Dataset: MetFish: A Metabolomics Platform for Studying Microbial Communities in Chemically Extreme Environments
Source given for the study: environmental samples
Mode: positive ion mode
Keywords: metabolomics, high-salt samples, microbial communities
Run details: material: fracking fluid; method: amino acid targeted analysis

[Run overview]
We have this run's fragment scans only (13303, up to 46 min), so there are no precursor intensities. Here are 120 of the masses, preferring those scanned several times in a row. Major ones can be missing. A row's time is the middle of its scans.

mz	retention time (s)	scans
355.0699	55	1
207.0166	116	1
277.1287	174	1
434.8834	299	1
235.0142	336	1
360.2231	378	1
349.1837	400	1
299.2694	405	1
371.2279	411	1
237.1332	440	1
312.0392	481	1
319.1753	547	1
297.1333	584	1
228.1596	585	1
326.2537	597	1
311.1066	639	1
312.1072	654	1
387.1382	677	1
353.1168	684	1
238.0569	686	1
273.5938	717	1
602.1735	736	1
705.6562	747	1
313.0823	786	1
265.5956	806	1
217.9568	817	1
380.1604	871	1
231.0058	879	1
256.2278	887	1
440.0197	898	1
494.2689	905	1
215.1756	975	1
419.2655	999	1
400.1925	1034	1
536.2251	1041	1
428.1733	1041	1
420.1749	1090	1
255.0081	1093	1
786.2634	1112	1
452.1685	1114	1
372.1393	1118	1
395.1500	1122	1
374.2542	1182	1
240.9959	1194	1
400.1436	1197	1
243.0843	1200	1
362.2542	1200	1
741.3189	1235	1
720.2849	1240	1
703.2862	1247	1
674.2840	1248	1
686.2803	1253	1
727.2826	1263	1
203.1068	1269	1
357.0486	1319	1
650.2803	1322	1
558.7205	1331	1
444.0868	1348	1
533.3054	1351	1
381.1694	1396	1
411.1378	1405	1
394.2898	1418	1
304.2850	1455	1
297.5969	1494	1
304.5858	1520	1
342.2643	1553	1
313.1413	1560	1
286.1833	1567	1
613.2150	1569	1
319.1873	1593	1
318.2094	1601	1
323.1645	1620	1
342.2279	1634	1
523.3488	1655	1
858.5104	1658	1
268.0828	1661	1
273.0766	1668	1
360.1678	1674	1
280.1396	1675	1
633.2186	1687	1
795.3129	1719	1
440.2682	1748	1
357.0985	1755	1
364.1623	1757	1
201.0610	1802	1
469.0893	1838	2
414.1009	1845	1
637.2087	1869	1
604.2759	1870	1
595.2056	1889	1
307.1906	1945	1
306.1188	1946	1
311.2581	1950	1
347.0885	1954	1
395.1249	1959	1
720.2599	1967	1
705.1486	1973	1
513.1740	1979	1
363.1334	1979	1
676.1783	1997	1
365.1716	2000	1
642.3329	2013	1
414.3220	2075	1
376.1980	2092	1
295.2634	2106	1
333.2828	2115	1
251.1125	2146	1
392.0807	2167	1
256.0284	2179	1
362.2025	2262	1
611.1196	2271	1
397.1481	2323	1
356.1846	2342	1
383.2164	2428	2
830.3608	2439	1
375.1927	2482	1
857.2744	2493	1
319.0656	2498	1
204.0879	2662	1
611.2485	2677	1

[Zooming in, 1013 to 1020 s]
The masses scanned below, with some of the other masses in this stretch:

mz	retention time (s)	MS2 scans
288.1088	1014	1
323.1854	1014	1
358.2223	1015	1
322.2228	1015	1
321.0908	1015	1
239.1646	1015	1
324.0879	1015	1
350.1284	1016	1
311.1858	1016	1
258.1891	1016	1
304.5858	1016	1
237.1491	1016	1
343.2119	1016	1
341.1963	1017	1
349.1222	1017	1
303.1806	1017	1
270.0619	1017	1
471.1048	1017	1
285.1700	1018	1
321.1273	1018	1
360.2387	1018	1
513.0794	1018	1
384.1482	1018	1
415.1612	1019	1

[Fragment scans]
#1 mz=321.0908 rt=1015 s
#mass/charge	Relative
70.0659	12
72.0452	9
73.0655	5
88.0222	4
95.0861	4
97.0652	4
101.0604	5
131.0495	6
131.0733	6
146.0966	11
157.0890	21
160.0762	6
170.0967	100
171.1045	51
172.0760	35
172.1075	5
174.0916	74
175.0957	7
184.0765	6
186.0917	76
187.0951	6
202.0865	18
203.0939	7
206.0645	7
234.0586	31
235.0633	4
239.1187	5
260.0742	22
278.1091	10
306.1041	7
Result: Reads as calcium adduct ion (CaC9H21N4O4S+).

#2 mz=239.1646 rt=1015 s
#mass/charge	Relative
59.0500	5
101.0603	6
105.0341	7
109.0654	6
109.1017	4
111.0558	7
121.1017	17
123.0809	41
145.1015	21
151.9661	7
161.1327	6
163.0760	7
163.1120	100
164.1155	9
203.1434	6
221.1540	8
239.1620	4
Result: Ion formula C14H23O3+; adduct and structure open.
Fragment ions:
- 59.0500 C3H7O+
- 101.0603 C5H9O2+
- 105.0341 C7H5O+
- 109.0654 C7H9O+
- 109.1017 C8H13+
- 121.1017 C9H13+
- 123.0809 C8H11O+
- 145.1015 C11H13+
- 161.1327 C12H17+ (loss of C2H6O3)
- 163.1120 C11H15O+ (loss of C3H8O2)
- 203.1434 C14H19O+ (loss of 2 H2O)
- 221.1540 C14H21O2+ (loss of H2O)

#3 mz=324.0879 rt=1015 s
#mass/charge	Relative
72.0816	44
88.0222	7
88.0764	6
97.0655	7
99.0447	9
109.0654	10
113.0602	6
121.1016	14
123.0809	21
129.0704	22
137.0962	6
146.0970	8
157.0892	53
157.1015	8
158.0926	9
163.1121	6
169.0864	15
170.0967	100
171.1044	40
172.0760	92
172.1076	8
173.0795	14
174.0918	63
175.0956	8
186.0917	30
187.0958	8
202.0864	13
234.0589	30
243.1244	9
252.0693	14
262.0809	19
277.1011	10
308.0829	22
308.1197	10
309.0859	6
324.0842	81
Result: Reads as calcium adduct ion (CaC15H19NO3Na+).

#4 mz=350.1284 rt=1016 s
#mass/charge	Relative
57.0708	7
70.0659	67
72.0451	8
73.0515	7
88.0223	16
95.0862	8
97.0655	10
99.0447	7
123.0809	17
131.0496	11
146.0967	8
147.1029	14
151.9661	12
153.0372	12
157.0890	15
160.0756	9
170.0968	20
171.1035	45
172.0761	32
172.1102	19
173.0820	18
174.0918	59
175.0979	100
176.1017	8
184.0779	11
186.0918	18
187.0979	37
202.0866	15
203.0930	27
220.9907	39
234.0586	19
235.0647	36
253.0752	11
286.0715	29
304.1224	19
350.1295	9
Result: Low-mass fragments fit 147.1029 C7H15O3+, 146.0967 C10H12N+, 123.0809 C8H11O+, 99.0447 C5H7O2+, 97.0655 C6H9O+, 95.0862 C7H11+, 72.0451 C3H6NO+, 70.0659 C4H8N+, 57.0708 C4H9+. Possible markers: 70.0659 (proline immonium). Candidate ion formulas, none certain: C14H24NO7S+, score 0.30.

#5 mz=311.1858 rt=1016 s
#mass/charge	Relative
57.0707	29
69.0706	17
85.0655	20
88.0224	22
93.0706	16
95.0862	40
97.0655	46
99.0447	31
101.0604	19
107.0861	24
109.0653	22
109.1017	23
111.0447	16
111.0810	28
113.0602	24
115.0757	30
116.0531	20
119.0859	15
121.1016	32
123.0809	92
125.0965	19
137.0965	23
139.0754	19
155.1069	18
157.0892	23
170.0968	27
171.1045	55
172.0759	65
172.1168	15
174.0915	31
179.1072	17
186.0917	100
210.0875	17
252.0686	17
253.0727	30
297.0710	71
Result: Tentative composition C17H27O5+. The call may need more than this one scan.
Fragment ions:
- 57.0707 C4H9+
- 69.0706 C5H9+
- 85.0655 C5H9O+
- 93.0706 C7H9+
- 95.0862 C7H11+
- 97.0655 C6H9O+
- 99.0447 C5H7O2+
- 101.0604 C5H9O2+
- 107.0861 C8H11+
- 109.0653 C7H9O+
- 109.1017 C8H13+
- 111.0447 C6H7O2+
- 111.0810 C7H11O+
- 113.0602 C6H9O2+
- 115.0757 C6H11O2+
- 119.0859 C9H11+
- 121.1016 C9H13+
- 123.0809 C8H11O+
- 125.0965 C8H13O+
- 137.0965 C9H13O+
- 139.0754 C8H11O2+
- 155.1069 C9H15O2+
- 179.1072 C11H15O2+

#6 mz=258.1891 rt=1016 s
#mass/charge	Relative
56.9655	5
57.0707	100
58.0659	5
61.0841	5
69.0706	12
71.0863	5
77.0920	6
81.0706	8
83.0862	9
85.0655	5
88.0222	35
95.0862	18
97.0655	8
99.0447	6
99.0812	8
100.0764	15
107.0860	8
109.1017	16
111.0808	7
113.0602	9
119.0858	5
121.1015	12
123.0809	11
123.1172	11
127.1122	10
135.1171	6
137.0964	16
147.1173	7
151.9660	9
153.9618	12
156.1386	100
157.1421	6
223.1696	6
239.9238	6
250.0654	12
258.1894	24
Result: Candidate ion formulas, none certain: C14H28NOS+, score 0.84. If C14H28NOS+: fragments: 156.1386 C9H18NO+, 147.1173 C11H15+, 137.0964 C9H13O+, 135.1171 C10H15+, 127.1122 C8H15O+, 123.1172 C9H15+, 123.0809 C8H11O+, 121.1015 C9H13+, 119.0858 C9H11+, 111.0808 C7H11O+, 109.1017 C8H13+, 107.0860 C8H11+, 100.0764 C5H10NO+, 99.0812 C6H11O+, 97.0655 C6H9O+, 95.0862 C7H11+, 88.0222 C3H6NS+, 85.0655 C5H9O+, 83.0862 C6H11+, 81.0706 C6H9+, 71.0863 C5H11+, 69.0706 C5H9+, 58.0659 C3H8N+, 57.0707 C4H9+.

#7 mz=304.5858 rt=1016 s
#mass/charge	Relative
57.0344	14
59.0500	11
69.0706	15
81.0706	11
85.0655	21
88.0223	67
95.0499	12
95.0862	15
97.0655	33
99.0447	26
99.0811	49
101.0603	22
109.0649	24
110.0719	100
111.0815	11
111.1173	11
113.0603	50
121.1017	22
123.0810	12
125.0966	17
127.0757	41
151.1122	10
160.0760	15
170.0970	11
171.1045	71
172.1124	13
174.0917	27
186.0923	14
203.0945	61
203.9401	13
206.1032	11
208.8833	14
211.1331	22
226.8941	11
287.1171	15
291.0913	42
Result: Low-mass fragments fit 101.0603 C5H9O2+, 99.0811 C6H11O+, 99.0447 C5H7O2+, 97.0655 C6H9O+, 95.0862 C7H11+, 95.0499 C6H7O+, 85.0655 C5H9O+, 81.0706 C6H9+, 69.0706 C5H9+, 59.0500 C3H7O+, 57.0344 C3H5O+.

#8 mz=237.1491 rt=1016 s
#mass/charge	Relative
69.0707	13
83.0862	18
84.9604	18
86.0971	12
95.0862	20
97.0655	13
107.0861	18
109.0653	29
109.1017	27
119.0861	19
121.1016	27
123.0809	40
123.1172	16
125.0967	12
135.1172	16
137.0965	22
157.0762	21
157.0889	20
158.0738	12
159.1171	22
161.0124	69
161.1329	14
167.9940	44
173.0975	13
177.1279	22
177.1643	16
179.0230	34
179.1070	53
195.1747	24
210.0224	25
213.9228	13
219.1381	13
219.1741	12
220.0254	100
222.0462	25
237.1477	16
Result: Precursor loses C2H4O2 to 177.1279. Low-mass fragments fit 161.1329 C12H17+, 159.1171 C12H15+, 135.1172 C10H15+, 125.0967 C8H13O+, 123.1172 C9H15+, 123.0809 C8H11O+, 121.1016 C9H13+, 119.0861 C9H11+, 109.1017 C8H13+, 109.0653 C7H9O+, 107.0861 C8H11+, 97.0655 C6H9O+, 95.0862 C7H11+, 86.0971 C5H12N+, 83.0862 C6H11+, 69.0707 C5H9+.

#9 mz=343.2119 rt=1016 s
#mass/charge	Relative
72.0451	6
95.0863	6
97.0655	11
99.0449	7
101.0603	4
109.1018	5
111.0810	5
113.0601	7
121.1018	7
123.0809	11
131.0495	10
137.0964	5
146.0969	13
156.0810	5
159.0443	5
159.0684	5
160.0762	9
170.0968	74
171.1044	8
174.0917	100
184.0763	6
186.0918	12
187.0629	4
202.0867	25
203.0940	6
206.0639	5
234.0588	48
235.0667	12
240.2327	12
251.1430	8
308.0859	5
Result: Tentative composition C18H31O6+. This ion alone may not settle the call. Much of the strong signal is not assigned to this ion.

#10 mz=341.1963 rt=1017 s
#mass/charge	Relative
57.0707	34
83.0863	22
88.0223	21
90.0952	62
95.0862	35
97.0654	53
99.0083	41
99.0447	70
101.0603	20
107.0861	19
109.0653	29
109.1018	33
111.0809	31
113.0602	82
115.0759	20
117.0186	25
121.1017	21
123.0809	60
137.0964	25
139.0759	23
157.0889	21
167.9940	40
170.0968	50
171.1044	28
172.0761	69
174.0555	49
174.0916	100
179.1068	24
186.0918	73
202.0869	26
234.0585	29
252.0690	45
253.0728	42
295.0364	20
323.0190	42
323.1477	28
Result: Tentative composition C18H29O6+. This ion alone may not settle the call.
Fragment ions:
- 57.0707 C4H9+
- 83.0863 C6H11+
- 95.0862 C7H11+
- 97.0654 C6H9O+
- 99.0083 C4H3O3+
- 99.0447 C5H7O2+
- 101.0603 C5H9O2+
- 107.0861 C8H11+
- 109.0653 C7H9O+
- 109.1018 C8H13+
- 111.0809 C7H11O+
- 113.0602 C6H9O2+
- 115.0759 C6H11O2+
- 117.0186 C4H5O4+
- 121.1017 C9H13+
- 123.0809 C8H11O+
- 137.0964 C9H13O+
- 139.0759 C8H11O2+
- 179.1068 C11H15O2+

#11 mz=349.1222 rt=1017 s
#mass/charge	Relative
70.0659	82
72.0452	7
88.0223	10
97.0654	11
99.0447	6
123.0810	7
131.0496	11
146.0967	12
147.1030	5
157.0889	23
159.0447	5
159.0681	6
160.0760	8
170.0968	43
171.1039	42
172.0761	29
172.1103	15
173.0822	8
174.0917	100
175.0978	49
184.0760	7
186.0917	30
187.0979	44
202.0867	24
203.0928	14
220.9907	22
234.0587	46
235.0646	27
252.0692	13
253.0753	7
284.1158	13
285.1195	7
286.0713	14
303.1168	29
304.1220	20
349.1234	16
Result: Tentatively CN(C)c1cccc2c(S(=O)(=O)N3CCCC3C(=O)O)cccc12 or a related isomer (C17H20N2O4S, [M+H]+). Class: Naphthalenes.
Structure candidates for C17H20N2O4S [M+H]+, most likely first:
- 0.36 CN(C)c1cccc2c(S(=O)(=O)N3CCCC3C(=O)O)cccc12
- 0.64 other
Fragment ions:
- 70.0659 C4H8N+
- 72.0452 C3H6NO+
- 88.0223 C3H6NS+
- 97.0654 C6H9O+
- 99.0447 C5H7O2+
- 123.0810 C8H11O+
- 131.0496 C9H7O+
- 146.0967 C10H12N+
- 157.0889 C11H11N+•
- 159.0447 C10H7O2+
- 160.0760 C10H10NO+
- 172.0761 C11H10NO+
- 184.0760 C12H10NO+
- 186.0917 C12H12NO+
- 187.0979 C9H15O4+
- 202.0867 C12H12NO2+
- 234.0587 C12H12NO2S+
- 235.0646 C15H9NO2+•
- 252.0692 C12H14NO3S+ (loss of C5H7NO)
- 284.1158 C16H16N2O3+•
- 303.1168 C16H19N2O2S+ (loss of CH2O2)
- 349.1234 precursor

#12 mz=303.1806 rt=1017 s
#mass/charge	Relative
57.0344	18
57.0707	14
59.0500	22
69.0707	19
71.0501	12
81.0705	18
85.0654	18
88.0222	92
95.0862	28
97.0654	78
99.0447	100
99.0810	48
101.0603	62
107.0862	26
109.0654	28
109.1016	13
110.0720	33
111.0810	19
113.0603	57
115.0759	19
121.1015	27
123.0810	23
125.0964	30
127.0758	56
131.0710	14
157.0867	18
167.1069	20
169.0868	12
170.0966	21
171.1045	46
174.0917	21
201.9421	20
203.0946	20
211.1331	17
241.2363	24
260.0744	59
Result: Ion formula C15H27O6+; adduct and structure open.
Structure candidates for C15H26O6 [M+H]+, most likely first:
- 0.19 Trimethylolpropane triglycidyl ether, CCC(COCC1CO1)(COCC1CO1)COCC1CO1
- 0.81 other
Fragment ions:
- 57.0344 C3H5O+
- 57.0707 C4H9+
- 59.0500 C3H7O+
- 69.0707 C5H9+
- 71.0501 C4H7O+
- 81.0705 C6H9+
- 85.0654 C5H9O+
- 95.0862 C7H11+
- 97.0654 C6H9O+
- 99.0447 C5H7O2+
- 99.0810 C6H11O+
- 101.0603 C5H9O2+
- 107.0862 C8H11+
- 109.0654 C7H9O+
- 109.1016 C8H13+
- 111.0810 C7H11O+
- 113.0603 C6H9O2+
- 115.0759 C6H11O2+
- 121.1015 C9H13+
- 123.0810 C8H11O+
- 125.0964 C8H13O+
- 127.0758 C7H11O2+
- 131.0710 C6H11O3+
- 157.0867 C8H13O3+
- 167.1069 C10H15O2+
- 169.0868 C9H13O3+
- 211.1331 C12H19O3+ (loss of C3H8O3)

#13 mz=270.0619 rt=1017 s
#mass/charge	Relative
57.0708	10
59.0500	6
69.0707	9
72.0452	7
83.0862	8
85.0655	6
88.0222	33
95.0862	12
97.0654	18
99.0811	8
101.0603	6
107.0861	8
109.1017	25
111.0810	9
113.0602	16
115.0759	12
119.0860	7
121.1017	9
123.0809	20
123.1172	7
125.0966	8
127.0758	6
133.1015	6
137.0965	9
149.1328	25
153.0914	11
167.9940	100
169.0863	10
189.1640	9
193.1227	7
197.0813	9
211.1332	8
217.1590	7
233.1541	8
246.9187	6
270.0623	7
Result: Candidate ion formulas, none certain: C12H16NO2S2+, score 0.73. If right, neutral C12H15NO2S2, [M+H]+. If C12H16NO2S2+: peaks explained: 167.9940 C7H6NS2+, 153.0914 C9H13O2+, 137.0965 C9H13O+, 133.1015 C10H13+, 127.0758 C7H11O2+, 125.0966 C8H13O+, 123.1172 C9H15+, 123.0809 C8H11O+, 121.1017 C9H13+, 119.0860 C9H11+, 115.0759 C6H11O2+, 113.0602 C6H9O2+, 111.0810 C7H11O+, 109.1017 C8H13+, 107.0861 C8H11+, 101.0603 C5H9O2+, 99.0811 C6H11O+, 97.0654 C6H9O+, 95.0862 C7H11+, 88.0222 C3H6NS+, 85.0655 C5H9O+, 83.0862 C6H11+, 72.0452 C3H6NO+, 69.0707 C5H9+, 59.0500 C3H7O+, 57.0708 C4H9+.

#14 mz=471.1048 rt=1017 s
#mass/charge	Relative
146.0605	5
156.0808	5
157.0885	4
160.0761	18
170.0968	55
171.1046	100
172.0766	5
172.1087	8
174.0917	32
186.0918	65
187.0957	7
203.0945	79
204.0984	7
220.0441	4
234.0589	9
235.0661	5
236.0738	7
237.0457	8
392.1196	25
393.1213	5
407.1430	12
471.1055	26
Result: Candidate ion formulas, none certain: C14H25N4O10P2+, score 0.35.

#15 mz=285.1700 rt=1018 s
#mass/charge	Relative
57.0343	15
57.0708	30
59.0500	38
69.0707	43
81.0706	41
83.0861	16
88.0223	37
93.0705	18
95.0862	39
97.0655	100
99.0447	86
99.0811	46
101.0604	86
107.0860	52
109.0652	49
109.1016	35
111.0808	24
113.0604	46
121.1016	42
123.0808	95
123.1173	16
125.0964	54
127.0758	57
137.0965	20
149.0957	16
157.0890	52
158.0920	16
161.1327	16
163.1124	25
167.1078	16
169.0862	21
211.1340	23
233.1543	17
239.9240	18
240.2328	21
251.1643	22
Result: Ion C15H25O5+, likely [M+H]+ of C15H24O5; structure open.
Fragment ions:
- 57.0343 C3H5O+
- 57.0708 C4H9+
- 59.0500 C3H7O+
- 69.0707 C5H9+
- 81.0706 C6H9+
- 83.0861 C6H11+
- 93.0705 C7H9+
- 95.0862 C7H11+
- 97.0655 C6H9O+
- 99.0447 C5H7O2+
- 99.0811 C6H11O+
- 101.0604 C5H9O2+
- 107.0860 C8H11+
- 109.0652 C7H9O+
- 109.1016 C8H13+
- 111.0808 C7H11O+
- 113.0604 C6H9O2+
- 121.1016 C9H13+
- 123.0808 C8H11O+
- 123.1173 C9H15+
- 125.0964 C8H13O+
- 127.0758 C7H11O2+
- 137.0965 C9H13O+
- 161.1327 C12H17+
- 163.1124 C11H15O+
- 167.1078 C10H15O2+
- 169.0862 C9H13O3+
- 211.1340 C12H19O3+ (loss of C3H6O2)

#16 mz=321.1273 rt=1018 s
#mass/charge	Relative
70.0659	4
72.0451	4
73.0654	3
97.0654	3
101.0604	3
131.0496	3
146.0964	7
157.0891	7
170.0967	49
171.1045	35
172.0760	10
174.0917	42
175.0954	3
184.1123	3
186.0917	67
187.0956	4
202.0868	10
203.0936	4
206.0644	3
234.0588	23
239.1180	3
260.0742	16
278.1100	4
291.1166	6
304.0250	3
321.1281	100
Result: Ion C16H21N2O3S+, likely [M+H]+ of C16H20N2O3S; structure open. Class: Naphthalenes.
Fragment ions:
- 70.0659 C4H8N+
- 72.0451 C3H6NO+
- 73.0654 C4H9O+
- 97.0654 C6H9O+
- 101.0604 C5H9O2+
- 131.0496 C9H7O+
- 146.0964 C10H12N+
- 157.0891 C11H11N+•
- 172.0760 C11H10NO+
- 184.1123 C13H14N+
- 186.0917 C12H12NO+
- 202.0868 C12H12NO2+
- 206.0644 C11H12NOS+
- 234.0588 C12H12NO2S+ (loss of C4H9NO)
- 291.1166 C15H19N2O2S+ (loss of CH2O)
- 321.1281 precursor

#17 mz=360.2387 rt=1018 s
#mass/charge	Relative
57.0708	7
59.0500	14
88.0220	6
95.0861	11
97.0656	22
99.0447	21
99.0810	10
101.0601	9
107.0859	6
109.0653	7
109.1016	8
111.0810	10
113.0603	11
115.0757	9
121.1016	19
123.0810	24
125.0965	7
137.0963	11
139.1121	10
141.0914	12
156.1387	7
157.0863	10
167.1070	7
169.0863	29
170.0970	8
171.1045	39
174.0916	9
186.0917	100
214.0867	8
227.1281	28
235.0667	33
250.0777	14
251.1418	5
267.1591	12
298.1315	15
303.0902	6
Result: Ion formula C18H34NO6+; adduct and structure open.
Fragment ions:
- 57.0708 C4H9+
- 59.0500 C3H7O+
- 95.0861 C7H11+
- 97.0656 C6H9O+
- 99.0447 C5H7O2+
- 99.0810 C6H11O+
- 101.0601 C5H9O2+
- 107.0859 C8H11+
- 109.0653 C7H9O+
- 109.1016 C8H13+
- 111.0810 C7H11O+
- 113.0603 C6H9O2+
- 115.0757 C6H11O2+
- 121.1016 C9H13+
- 123.0810 C8H11O+
- 125.0965 C8H13O+
- 137.0963 C9H13O+
- 139.1121 C9H15O+
- 141.0914 C8H13O2+
- 156.1387 C9H18NO+
- 157.0863 C8H13O3+
- 167.1070 C10H15O2+
- 169.0863 C9H13O3+
- 186.0917 C12H12NO+
- 227.1281 C12H19O4+

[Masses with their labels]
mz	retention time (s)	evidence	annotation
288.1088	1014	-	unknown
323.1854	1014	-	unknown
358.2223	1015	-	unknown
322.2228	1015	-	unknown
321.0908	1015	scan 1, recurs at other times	probably a calcium adduct ion (perhaps background, or a peak's tail)
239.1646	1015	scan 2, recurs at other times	C14H23O3+ (perhaps background, or a peak's tail)
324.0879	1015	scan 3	probably a calcium adduct ion
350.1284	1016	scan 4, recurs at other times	unknown (perhaps background, or a peak's tail)
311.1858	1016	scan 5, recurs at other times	tentatively C17H27O5+ (perhaps background, or a peak's tail)
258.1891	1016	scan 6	unknown
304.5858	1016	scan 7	unknown
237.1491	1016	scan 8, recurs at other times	unknown (perhaps background, or a peak's tail)
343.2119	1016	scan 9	tentatively C18H31O6+ (the spectrum may be mixed)
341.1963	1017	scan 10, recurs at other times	tentatively C18H29O6+ (perhaps background, or a peak's tail)
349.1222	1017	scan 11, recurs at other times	tentatively CN(C)c1cccc2c(S(=O)(=O)N3CCCC3C(=O)O)cccc12 or an isomer, C17H20N2O4S [M+H]+ (perhaps background, or a peak's tail)
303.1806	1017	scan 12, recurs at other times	C15H27O6+ (perhaps background, or a peak's tail)
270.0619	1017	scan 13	unknown
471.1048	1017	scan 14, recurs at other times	unknown (perhaps background, or a peak's tail)
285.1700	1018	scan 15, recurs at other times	probably C15H24O5 [M+H]+ (perhaps background, or a peak's tail)
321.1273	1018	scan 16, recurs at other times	probably C16H20N2O3S [M+H]+ (perhaps background, or a peak's tail)
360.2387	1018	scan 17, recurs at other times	C18H34NO6+ (perhaps background, or a peak's tail)
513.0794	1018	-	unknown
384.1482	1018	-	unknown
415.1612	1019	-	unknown